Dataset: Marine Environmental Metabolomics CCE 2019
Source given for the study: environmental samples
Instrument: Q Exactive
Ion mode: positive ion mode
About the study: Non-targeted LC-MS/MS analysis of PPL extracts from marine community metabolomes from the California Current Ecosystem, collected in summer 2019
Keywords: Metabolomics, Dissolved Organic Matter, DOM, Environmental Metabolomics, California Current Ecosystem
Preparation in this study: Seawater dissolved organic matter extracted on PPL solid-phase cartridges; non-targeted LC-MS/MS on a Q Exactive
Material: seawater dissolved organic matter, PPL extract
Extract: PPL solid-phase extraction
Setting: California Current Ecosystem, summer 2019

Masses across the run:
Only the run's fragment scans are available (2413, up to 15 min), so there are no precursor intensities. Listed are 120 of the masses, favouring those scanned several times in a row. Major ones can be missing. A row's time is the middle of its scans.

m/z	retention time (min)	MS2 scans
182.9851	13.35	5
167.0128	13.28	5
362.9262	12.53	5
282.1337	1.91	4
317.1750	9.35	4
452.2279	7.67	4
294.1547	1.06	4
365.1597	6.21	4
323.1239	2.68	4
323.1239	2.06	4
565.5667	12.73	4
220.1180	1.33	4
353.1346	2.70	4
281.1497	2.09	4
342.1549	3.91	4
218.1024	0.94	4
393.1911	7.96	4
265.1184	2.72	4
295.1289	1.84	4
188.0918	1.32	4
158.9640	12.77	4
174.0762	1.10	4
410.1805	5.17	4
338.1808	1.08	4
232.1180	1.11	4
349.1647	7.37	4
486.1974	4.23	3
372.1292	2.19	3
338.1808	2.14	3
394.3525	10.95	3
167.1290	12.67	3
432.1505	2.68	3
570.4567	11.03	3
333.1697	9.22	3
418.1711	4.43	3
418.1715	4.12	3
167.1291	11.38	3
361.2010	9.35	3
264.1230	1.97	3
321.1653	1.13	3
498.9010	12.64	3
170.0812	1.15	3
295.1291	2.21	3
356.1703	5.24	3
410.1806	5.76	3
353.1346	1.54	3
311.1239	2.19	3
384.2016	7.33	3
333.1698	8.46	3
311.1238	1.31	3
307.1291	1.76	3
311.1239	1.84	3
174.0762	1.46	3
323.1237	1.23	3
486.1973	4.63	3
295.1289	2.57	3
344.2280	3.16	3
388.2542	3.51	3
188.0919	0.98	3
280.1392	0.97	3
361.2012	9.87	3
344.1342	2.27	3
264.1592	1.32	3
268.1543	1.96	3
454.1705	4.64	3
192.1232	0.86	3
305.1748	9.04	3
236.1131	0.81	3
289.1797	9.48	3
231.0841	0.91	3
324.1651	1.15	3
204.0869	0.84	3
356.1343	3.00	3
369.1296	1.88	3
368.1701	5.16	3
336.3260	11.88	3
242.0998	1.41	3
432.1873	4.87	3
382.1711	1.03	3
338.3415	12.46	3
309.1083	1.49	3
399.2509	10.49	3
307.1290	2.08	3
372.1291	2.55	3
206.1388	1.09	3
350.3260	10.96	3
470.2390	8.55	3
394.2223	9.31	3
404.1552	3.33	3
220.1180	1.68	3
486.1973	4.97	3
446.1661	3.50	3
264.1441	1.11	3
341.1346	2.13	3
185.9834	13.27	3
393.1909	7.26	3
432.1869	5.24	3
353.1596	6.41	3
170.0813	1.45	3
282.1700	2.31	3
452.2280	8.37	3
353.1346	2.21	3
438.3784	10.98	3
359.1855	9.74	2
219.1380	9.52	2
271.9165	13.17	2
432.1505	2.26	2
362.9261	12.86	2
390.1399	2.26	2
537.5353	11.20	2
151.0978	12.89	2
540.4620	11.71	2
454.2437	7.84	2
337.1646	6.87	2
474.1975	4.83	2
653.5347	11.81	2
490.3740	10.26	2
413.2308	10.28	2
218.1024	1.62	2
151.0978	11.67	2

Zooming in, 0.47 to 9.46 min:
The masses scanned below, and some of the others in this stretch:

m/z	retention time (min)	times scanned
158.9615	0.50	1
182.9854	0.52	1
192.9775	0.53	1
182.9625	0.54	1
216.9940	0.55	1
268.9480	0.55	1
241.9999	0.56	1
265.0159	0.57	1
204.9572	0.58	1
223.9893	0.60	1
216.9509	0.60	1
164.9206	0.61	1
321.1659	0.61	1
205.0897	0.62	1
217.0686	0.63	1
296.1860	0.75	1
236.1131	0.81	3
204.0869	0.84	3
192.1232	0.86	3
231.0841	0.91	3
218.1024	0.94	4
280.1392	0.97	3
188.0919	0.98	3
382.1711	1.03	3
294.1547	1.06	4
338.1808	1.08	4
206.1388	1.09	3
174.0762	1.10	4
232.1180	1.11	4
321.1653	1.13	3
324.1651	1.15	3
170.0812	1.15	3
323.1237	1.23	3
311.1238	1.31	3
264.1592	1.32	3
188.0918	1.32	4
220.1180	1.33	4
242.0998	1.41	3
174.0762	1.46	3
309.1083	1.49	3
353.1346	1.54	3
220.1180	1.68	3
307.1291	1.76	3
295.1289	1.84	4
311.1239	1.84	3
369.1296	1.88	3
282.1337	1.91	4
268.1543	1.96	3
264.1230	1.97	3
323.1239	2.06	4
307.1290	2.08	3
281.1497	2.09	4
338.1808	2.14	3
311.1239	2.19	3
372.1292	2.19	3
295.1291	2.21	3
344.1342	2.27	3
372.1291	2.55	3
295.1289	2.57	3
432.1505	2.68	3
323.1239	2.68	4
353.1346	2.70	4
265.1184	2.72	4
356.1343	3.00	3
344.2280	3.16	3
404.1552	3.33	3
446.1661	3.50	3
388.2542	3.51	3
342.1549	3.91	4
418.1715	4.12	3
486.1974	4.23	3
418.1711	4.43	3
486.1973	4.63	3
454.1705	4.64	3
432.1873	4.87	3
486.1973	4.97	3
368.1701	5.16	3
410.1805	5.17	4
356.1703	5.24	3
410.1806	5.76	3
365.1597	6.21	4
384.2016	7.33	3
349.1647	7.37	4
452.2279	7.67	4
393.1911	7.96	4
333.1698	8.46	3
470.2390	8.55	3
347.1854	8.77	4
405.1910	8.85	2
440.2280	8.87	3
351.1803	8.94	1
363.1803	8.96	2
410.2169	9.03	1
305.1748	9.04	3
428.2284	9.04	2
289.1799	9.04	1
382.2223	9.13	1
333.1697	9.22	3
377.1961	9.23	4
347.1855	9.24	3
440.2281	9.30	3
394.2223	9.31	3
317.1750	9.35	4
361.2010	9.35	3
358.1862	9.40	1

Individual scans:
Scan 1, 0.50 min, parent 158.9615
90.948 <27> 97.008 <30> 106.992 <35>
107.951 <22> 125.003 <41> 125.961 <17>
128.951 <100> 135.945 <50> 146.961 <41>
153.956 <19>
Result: Reads as salt cluster ion.

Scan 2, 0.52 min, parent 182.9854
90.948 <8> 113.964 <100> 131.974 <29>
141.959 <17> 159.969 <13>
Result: Reads as inorganic or metal-containing ion.

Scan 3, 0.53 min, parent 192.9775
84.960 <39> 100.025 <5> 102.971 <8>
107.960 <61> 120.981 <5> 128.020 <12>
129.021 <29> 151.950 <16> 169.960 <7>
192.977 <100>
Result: Reads as calcium adduct ion (CaC3H4N3O3Na+).

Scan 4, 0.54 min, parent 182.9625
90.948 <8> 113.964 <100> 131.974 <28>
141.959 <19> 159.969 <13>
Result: Reads as inorganic or metal-containing ion.

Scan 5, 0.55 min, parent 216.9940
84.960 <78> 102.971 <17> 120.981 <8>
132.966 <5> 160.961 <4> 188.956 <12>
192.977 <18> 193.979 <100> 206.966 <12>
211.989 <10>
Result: Reads as inorganic or metal-containing ion.

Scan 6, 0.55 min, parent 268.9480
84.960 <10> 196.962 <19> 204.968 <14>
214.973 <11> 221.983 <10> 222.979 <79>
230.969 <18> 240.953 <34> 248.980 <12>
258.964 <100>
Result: Reads as inorganic or metal-containing ion.

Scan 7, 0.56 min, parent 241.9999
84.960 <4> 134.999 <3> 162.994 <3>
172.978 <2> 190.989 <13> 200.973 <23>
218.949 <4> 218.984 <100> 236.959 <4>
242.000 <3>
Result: Reads as inorganic or metal-containing ion.

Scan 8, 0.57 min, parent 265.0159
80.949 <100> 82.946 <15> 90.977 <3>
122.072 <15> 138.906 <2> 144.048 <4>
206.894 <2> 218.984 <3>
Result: Reads as inorganic or metal-containing ion.

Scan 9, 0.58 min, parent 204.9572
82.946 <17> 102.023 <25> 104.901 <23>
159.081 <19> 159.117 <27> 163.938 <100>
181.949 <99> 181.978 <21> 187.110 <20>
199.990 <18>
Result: No confident match or formula.

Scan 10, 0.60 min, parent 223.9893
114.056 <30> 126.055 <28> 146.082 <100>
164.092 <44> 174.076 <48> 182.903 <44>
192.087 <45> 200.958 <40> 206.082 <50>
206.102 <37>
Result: Reads as inorganic or metal-containing ion. This scan alone may not settle the call.

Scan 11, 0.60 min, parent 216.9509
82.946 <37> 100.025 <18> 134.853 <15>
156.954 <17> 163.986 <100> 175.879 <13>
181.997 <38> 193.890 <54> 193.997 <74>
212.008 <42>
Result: Reads as inorganic or metal-containing ion. This scan alone may not settle the call.

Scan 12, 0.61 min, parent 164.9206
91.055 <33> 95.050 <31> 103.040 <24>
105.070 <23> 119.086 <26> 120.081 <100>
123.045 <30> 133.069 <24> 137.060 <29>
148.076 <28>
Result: No annotation.

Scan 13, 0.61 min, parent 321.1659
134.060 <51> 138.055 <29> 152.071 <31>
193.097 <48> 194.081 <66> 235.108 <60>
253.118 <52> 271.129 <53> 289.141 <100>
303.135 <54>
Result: C13H25N2O7+; most likely C13H24N2O7 as [M+H]+. No structure assigned.
Annotated peaks: 289.141 C12H21N2O6+ (CH4O lost) | 271.129 C12H19N2O5+ | 253.118 C12H17N2O4+ | 235.108 C12H15N2O3+ | 194.081 C10H12NO3+ | 193.097 C10H13N2O2+ | 152.071 C8H10NO2+ | 138.055 C7H8NO2+ | 134.060 C8H8NO+

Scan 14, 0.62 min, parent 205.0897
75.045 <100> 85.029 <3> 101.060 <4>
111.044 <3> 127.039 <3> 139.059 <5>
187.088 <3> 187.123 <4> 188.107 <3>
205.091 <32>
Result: Tentative composition C8H14NO5+. What was isolated is the M+1 isotope of that ion.

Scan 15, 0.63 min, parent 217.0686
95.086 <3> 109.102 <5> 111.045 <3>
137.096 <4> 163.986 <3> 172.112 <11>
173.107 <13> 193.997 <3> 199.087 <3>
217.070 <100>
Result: Tentative composition C7H14NaO6+. This scan alone may not settle the call.

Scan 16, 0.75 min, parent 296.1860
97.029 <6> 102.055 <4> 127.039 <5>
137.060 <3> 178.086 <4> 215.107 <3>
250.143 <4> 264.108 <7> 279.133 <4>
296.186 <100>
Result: Tentative composition C16H26NO4+.

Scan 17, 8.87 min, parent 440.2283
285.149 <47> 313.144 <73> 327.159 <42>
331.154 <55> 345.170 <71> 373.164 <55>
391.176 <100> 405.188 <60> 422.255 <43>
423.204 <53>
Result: C22H34NO8+; most likely C22H30O8 as [M+NH4]+. No structure assigned.
Annotated peaks: 423.204 C22H31O8+ (NH3 lost) | 391.176 C21H27O7+ | 345.170 C20H25O5+ | 331.154 C19H23O5+ | 327.159 C20H23O4+ | 313.144 C19H21O4+

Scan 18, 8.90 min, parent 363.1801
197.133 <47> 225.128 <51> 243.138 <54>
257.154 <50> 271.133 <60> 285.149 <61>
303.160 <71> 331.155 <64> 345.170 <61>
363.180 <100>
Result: The ion is C20H27O6+.
Annotated peaks: 363.180 precursor | 345.170 C20H25O5+ (H2O lost) | 331.155 C19H23O5+ (CH4O lost) | 303.160 C18H23O4+ (C2H4O2 lost) | 285.149 C18H21O3+ (C2H6O3 lost) | 271.133 C17H19O3+ (C3H8O3 lost) | 257.154 C17H21O2+ (C3H6O4 lost) | 243.138 C16H19O2+ (C4H8O4 lost) | 225.128 C16H17O+ (C4H10O5 lost) | 197.133 C15H17+ (C5H10O6 lost)

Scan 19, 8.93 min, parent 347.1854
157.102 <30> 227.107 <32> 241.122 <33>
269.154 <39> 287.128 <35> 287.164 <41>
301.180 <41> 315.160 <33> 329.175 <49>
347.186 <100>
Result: The ion is C20H27O5+.
Annotated peaks: 347.186 precursor | 329.175 C20H25O4+ (H2O lost) | 315.160 C19H23O4+ (CH4O lost) | 301.180 C19H25O3+ (CH2O2 lost) | 287.164 C18H23O3+ (C2H4O2 lost) | 287.128 C17H19O4+ (C3H8O lost) | 269.154 C18H21O2+ (C2H6O3 lost) | 241.122 C16H17O2+ (C4H10O3 lost) | 227.107 C15H15O2+ (C5H12O3 lost) | 157.102 C12H13+ (C8H14O5 lost)

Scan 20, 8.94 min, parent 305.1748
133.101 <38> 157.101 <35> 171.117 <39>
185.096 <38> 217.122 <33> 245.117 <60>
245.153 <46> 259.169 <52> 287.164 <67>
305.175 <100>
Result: The ion is C18H25O4+.
Annotated peaks: 305.175 precursor | 287.164 C18H23O3+ (H2O lost) | 259.169 C17H23O2+ (CH2O2 lost) | 245.117 C15H17O3+ (C3H8O lost) | 217.122 C14H17O2+ (C4H8O2 lost) | 185.096 C13H13O+ (C5H12O3 lost) | 171.117 C13H15+ (C5H10O4 lost) | 157.101 C12H13+ (C6H12O4 lost) | 133.101 C10H13+ (C8H12O4 lost)

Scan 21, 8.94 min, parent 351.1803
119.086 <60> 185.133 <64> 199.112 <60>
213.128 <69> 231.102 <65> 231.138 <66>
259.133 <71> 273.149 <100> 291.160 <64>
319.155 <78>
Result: The ion is C19H27O6+.
Annotated peaks: 319.155 C18H23O5+ (CH4O lost) | 291.160 C17H23O4+ (C2H4O2 lost) | 273.149 C17H21O3+ (C2H6O3 lost) | 259.133 C16H19O3+ (C3H8O3 lost) | 231.138 C15H19O2+ (C4H8O4 lost) | 231.102 C14H15O3+ (C5H12O3 lost) | 213.128 C15H17O+ (C4H10O5 lost) | 199.112 C14H15O+ (C5H12O5 lost) | 185.133 C14H17+ (C5H10O6 lost) | 119.086 C9H11+

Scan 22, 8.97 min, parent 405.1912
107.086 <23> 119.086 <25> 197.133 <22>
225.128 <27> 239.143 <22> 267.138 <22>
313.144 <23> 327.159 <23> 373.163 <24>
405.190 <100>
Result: The ion is C22H29O7+.
Annotated peaks: 405.190 precursor | 327.159 C20H23O4+ (C2H6O3 lost) | 313.144 C19H21O4+ (C3H8O3 lost) | 267.138 C18H19O2+ (C4H10O5 lost) | 239.143 C17H19O+ (C5H10O6 lost) | 225.128 C16H17O+ (C6H12O6 lost) | 197.133 C15H17+ | 119.086 C9H11+ | 107.086 C8H11+

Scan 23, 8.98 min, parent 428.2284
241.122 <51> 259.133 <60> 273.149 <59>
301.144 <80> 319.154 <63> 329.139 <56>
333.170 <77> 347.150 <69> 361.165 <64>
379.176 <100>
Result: C21H34NO8+; most likely C21H30O8 as [M+NH4]+. No structure assigned.
Annotated peaks: 379.176 C20H27O7+ | 361.165 C20H25O6+ | 347.150 C19H23O6+ | 333.170 C19H25O5+ | 329.139 C19H21O5+ | 319.154 C18H23O5+ | 301.144 C18H21O4+

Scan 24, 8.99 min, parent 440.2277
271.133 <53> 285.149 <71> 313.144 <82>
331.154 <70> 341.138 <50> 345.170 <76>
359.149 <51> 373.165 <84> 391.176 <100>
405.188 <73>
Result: C22H34NO8+; most likely C22H30O8 as [M+NH4]+. No structure assigned.
Annotated peaks: 391.176 C21H27O7+ | 373.165 C21H25O6+ | 359.149 C20H23O6+ | 345.170 C20H25O5+ | 341.138 C20H21O5+ | 331.154 C19H23O5+ | 313.144 C19H21O4+

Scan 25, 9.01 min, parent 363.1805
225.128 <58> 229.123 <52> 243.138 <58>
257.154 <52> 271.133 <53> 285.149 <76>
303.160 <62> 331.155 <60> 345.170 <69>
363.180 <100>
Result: The ion is C20H27O6+.
Annotated peaks: 363.180 precursor | 345.170 C20H25O5+ (H2O lost) | 331.155 C19H23O5+ (CH4O lost) | 303.160 C18H23O4+ (C2H4O2 lost) | 285.149 C18H21O3+ (C2H6O3 lost) | 271.133 C17H19O3+ (C3H8O3 lost) | 257.154 C17H21O2+ (C3H6O4 lost) | 243.138 C16H19O2+ (C4H8O4 lost) | 229.123 C15H17O2+ (C5H10O4 lost) | 225.128 C16H17O+ (C4H10O5 lost)

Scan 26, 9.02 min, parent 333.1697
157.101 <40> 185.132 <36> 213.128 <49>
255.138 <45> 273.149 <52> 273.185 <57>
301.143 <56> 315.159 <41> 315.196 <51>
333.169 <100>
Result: The ion is C19H25O5+.
Annotated peaks: 333.169 precursor | 301.143 C18H21O4+ (CH4O lost) | 273.149 C17H21O3+ (C2H4O2 lost) | 255.138 C17H19O2+ (C2H6O3 lost) | 213.128 C15H17O+ (C4H8O4 lost) | 185.132 C14H17+ (C5H8O5 lost) | 157.101 C12H13+ (C7H12O5 lost)

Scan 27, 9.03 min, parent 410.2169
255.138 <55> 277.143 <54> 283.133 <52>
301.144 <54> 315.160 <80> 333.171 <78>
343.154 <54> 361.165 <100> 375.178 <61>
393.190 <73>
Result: C21H32NO7+; most likely C21H28O7 as [M+NH4]+. No structure assigned.
Annotated peaks: 361.165 C20H25O6+ | 343.154 C20H23O5+ | 333.171 C19H25O5+ (C2H7NO2 lost) | 315.160 C19H23O4+ | 301.144 C18H21O4+ | 283.133 C18H19O3+ | 277.143 C16H21O4+ (C5H11NO3 lost)

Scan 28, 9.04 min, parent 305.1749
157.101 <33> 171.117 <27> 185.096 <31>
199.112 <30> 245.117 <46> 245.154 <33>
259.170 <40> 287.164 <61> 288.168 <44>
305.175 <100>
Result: The ion is C18H25O4+.
Annotated peaks: 305.175 precursor | 287.164 C18H23O3+ (H2O lost) | 259.170 C17H23O2+ (CH2O2 lost) | 245.154 C16H21O2+ (C2H4O2 lost) | 245.117 C15H17O3+ (C3H8O lost) | 199.112 C14H15O+ (C4H10O3 lost) | 185.096 C13H13O+ (C5H12O3 lost) | 171.117 C13H15+ (C5H10O4 lost) | 157.101 C12H13+ (C6H12O4 lost)

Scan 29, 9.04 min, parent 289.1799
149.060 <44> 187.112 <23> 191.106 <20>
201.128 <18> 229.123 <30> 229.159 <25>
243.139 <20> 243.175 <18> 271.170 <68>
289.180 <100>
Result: The ion is C18H25O3+.
Annotated peaks: 289.180 precursor | 271.170 C18H23O2+ (H2O lost) | 243.175 C17H23O+ (CH2O2 lost) | 243.139 C16H19O2+ (C2H6O lost) | 229.159 C16H21O+ (C2H4O2 lost) | 229.123 C15H17O2+ (C3H8O lost) | 201.128 C14H17O+ (C4H8O2 lost) | 187.112 C13H15O+ (C5H10O2 lost) | 149.060 C9H9O2+ (C9H16O lost)

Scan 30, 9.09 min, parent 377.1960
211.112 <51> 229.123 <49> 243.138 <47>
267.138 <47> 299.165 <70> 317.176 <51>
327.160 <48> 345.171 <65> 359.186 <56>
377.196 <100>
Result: The ion is C21H29O6+.
Annotated peaks: 377.196 precursor | 359.186 C21H27O5+ (H2O lost) | 345.171 C20H25O5+ (CH4O lost) | 327.160 C20H23O4+ | 317.176 C19H25O4+ (C2H4O2 lost) | 299.165 C19H23O3+ (C2H6O3 lost) | 267.138 C18H19O2+ | 243.138 C16H19O2+ (C5H10O4 lost) | 229.123 C15H17O2+ (C6H12O4 lost) | 211.112 C15H15O+ (C6H14O5 lost)

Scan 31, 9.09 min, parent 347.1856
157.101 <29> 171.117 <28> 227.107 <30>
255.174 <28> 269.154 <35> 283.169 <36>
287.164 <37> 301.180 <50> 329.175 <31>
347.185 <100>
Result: The ion is C20H27O5+.
Annotated peaks: 347.185 precursor | 329.175 C20H25O4+ (H2O lost) | 301.180 C19H25O3+ (CH2O2 lost) | 287.164 C18H23O3+ (C2H4O2 lost) | 283.169 C19H23O2+ (CH2O2 + H2O lost) | 269.154 C18H21O2+ (C2H6O3 lost) | 227.107 C15H15O2+ (C5H12O3 lost) | 171.117 C13H15+ (C7H12O5 lost) | 157.101 C12H13+ (C8H14O5 lost)

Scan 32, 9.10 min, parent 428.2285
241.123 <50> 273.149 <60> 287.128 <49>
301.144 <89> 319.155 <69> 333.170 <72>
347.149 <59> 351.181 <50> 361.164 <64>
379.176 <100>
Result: C21H34NO8+; most likely C21H30O8 as [M+NH4]+. No structure assigned.
Annotated peaks: 379.176 C20H27O7+ | 351.181 C19H27O6+ (C2H7NO2 lost) | 347.149 C19H23O6+ | 333.170 C19H25O5+ | 319.155 C18H23O5+ | 301.144 C18H21O4+

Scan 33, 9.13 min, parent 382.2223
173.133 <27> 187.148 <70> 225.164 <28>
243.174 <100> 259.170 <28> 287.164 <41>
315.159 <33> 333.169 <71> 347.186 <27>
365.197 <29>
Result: C20H32NO6+; most likely C20H28O6 as [M+NH4]+. No structure assigned.
Annotated peaks: 365.197 C20H29O6+ (NH3 lost) | 347.186 C20H27O5+ (H2O + NH3 lost) | 315.159 C19H23O4+ | 259.170 C17H23O2+ (C3H9NO4 lost) | 243.174 C17H23O+ (C3H9NO5 lost) | 225.164 C17H21+ | 187.148 C14H19+ (C6H13NO6 lost) | 173.133 C13H17+

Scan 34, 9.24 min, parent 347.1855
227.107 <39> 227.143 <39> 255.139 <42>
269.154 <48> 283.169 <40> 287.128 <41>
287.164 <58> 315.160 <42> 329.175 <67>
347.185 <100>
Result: The ion is C20H27O5+.
Annotated peaks: 347.185 precursor | 329.175 C20H25O4+ (H2O lost) | 315.160 C19H23O4+ (CH4O lost) | 287.164 C18H23O3+ (C2H4O2 lost) | 287.128 C17H19O4+ (C3H8O lost) | 283.169 C19H23O2+ (CH2O2 + H2O lost) | 269.154 C18H21O2+ (C2H6O3 lost) | 255.139 C17H19O2+ (C3H8O3 lost) | 227.107 C15H15O2+ (C5H12O3 lost)

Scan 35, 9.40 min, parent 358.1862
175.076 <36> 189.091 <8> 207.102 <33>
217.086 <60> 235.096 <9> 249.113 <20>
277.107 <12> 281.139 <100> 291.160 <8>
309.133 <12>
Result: C17H28NO7+; most likely C17H24O7 as [M+NH4]+. No structure assigned.
Annotated peaks: 309.133 C16H21O6+ | 281.139 C15H21O5+ (C2H7NO2 lost) | 277.107 C15H17O5+ | 249.113 C14H17O4+ | 207.102 C12H15O3+ (C5H13NO4 lost) | 189.091 C12H13O2+ | 175.076 C11H11O2+

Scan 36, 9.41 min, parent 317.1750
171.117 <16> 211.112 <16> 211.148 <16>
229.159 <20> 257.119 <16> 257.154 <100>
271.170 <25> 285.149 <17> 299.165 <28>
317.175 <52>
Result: The ion is C19H25O4+.
Annotated peaks: 317.175 precursor | 299.165 C19H23O3+ (H2O lost) | 285.149 C18H21O3+ (CH4O lost) | 271.170 C18H23O2+ (CH2O2 lost) | 257.154 C17H21O2+ (C2H4O2 lost) | 257.119 C16H17O3+ (C3H8O lost) | 229.159 C16H21O+ (C3H4O3 lost) | 211.148 C16H19+ (C3H6O4 lost) | 211.112 C15H15O+ (C4H10O3 lost) | 171.117 C13H15+ (C6H10O4 lost)

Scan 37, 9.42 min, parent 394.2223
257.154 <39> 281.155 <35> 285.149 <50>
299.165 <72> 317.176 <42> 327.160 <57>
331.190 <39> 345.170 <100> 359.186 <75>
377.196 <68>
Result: C21H32NO6+; most likely C21H28O6 as [M+NH4]+. No structure assigned.
Annotated peaks: 377.196 C21H29O6+ (NH3 lost) | 359.186 C21H27O5+ (H2O + NH3 lost) | 345.170 C20H25O5+ | 331.190 C20H27O4+ (CH5NO2 lost) | 327.160 C20H23O4+ | 317.176 C19H25O4+ (C2H7NO2 lost) | 299.165 C19H23O3+ | 285.149 C18H21O3+ | 281.155 C19H21O2+ | 257.154 C17H21O2+ (C4H11NO4 lost)

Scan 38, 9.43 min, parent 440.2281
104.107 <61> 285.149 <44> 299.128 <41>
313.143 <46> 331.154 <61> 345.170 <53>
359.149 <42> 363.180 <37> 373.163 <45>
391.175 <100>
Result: The ion is C22H34NO8+.
Annotated peaks: 391.175 C21H27O7+ | 363.180 C20H27O6+ (C2H7NO2 lost) | 359.149 C20H23O6+ | 345.170 C20H25O5+ | 331.154 C19H23O5+ | 313.143 C19H21O4+

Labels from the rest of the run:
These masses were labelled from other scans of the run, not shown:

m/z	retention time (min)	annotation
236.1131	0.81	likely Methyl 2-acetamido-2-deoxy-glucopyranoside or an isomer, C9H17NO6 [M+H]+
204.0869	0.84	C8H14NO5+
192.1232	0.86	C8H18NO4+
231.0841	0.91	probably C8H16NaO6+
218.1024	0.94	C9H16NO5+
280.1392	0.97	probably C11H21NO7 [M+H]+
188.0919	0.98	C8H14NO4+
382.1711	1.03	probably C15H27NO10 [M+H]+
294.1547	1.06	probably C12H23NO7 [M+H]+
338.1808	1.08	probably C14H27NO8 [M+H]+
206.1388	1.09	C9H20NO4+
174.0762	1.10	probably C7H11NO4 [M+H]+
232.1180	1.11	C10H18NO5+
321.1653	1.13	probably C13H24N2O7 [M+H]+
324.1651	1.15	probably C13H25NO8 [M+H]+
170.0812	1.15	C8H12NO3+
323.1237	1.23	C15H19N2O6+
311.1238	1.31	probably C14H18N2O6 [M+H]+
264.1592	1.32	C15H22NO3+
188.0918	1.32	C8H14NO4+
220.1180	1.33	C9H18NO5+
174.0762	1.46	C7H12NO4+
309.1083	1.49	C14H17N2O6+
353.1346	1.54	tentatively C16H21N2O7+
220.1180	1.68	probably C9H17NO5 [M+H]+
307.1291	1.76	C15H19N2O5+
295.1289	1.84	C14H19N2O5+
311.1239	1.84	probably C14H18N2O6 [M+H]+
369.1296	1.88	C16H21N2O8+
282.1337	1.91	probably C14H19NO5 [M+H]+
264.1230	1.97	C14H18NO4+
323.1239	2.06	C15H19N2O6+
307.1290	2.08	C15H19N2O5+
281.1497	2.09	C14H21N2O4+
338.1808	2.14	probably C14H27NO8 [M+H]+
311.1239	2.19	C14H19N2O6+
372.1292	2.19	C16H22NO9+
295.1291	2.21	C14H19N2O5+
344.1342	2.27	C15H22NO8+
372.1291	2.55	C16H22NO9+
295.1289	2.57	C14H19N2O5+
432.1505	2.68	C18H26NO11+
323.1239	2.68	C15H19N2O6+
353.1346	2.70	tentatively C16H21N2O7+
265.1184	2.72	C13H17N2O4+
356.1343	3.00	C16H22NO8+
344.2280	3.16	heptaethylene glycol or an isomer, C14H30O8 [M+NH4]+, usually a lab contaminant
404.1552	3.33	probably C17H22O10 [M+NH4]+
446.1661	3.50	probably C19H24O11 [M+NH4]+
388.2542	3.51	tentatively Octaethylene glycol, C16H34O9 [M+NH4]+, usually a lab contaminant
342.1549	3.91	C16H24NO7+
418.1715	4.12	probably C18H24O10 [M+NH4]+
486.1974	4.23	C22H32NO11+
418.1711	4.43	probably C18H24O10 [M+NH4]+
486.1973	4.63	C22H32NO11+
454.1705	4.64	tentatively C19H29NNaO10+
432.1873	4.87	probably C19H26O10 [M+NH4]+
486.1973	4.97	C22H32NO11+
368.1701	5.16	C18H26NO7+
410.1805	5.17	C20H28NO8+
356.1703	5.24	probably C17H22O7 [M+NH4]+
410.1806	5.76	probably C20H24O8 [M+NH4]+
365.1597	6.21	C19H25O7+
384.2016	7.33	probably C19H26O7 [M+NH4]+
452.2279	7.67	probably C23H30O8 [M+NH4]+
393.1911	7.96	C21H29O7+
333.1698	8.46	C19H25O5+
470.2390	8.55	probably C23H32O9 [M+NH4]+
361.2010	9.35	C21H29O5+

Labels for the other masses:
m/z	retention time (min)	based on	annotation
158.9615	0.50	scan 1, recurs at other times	probably a salt cluster ion (perhaps background, or a peak's tail)
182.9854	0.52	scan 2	probably an inorganic or metal-containing ion
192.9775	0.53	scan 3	probably a calcium adduct ion
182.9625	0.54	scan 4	probably an inorganic or metal-containing ion
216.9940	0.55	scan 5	probably an inorganic or metal-containing ion
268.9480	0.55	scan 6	probably an inorganic or metal-containing ion
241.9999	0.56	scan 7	probably an inorganic or metal-containing ion
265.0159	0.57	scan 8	probably an inorganic or metal-containing ion
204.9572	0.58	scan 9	no label
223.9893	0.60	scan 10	probably an inorganic or metal-containing ion
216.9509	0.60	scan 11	probably an inorganic or metal-containing ion
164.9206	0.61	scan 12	no label
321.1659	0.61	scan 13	probably C13H24N2O7 [M+H]+
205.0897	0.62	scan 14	perhaps an isotope peak of C8H14NO5+
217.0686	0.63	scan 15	tentatively C7H14NaO6+
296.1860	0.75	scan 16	tentatively C16H26NO4+
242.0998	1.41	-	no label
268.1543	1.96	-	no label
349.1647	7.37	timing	probably [M+H-H2O]+ of the molecule that gives 384.2016 (C19H26O7)
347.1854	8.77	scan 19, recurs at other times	C20H27O5+ (perhaps background, or a peak's tail)
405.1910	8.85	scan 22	C22H29O7+
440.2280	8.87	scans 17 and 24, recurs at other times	probably C22H30O8 [M+NH4]+ (perhaps background, or a peak's tail)
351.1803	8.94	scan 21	C19H27O6+
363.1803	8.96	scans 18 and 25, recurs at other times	C20H27O6+ (perhaps background, or a peak's tail)
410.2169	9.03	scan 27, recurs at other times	probably C21H28O7 [M+NH4]+ (perhaps background, or a peak's tail)
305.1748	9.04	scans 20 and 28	C18H25O4+
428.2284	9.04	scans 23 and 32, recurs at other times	probably C21H30O8 [M+NH4]+ (perhaps background, or a peak's tail)
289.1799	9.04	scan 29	C18H25O3+
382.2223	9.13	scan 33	probably C20H28O6 [M+NH4]+
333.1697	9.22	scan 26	C19H25O5+
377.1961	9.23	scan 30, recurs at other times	C21H29O6+ (perhaps background, or a peak's tail)
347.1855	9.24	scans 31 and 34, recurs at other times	C20H27O5+ (perhaps background, or a peak's tail)
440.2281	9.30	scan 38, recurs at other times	C22H34NO8+ (perhaps background, or a peak's tail)
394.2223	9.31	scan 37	probably C21H28O6 [M+NH4]+
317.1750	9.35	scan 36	C19H25O4+
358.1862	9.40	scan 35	probably C17H24O7 [M+NH4]+

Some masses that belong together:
- At 7.33 min, 2 masses probably come from one molecule, C19H26O7: 384.2016 [M+NH4]+ and 349.1647 [M+H-H2O]+.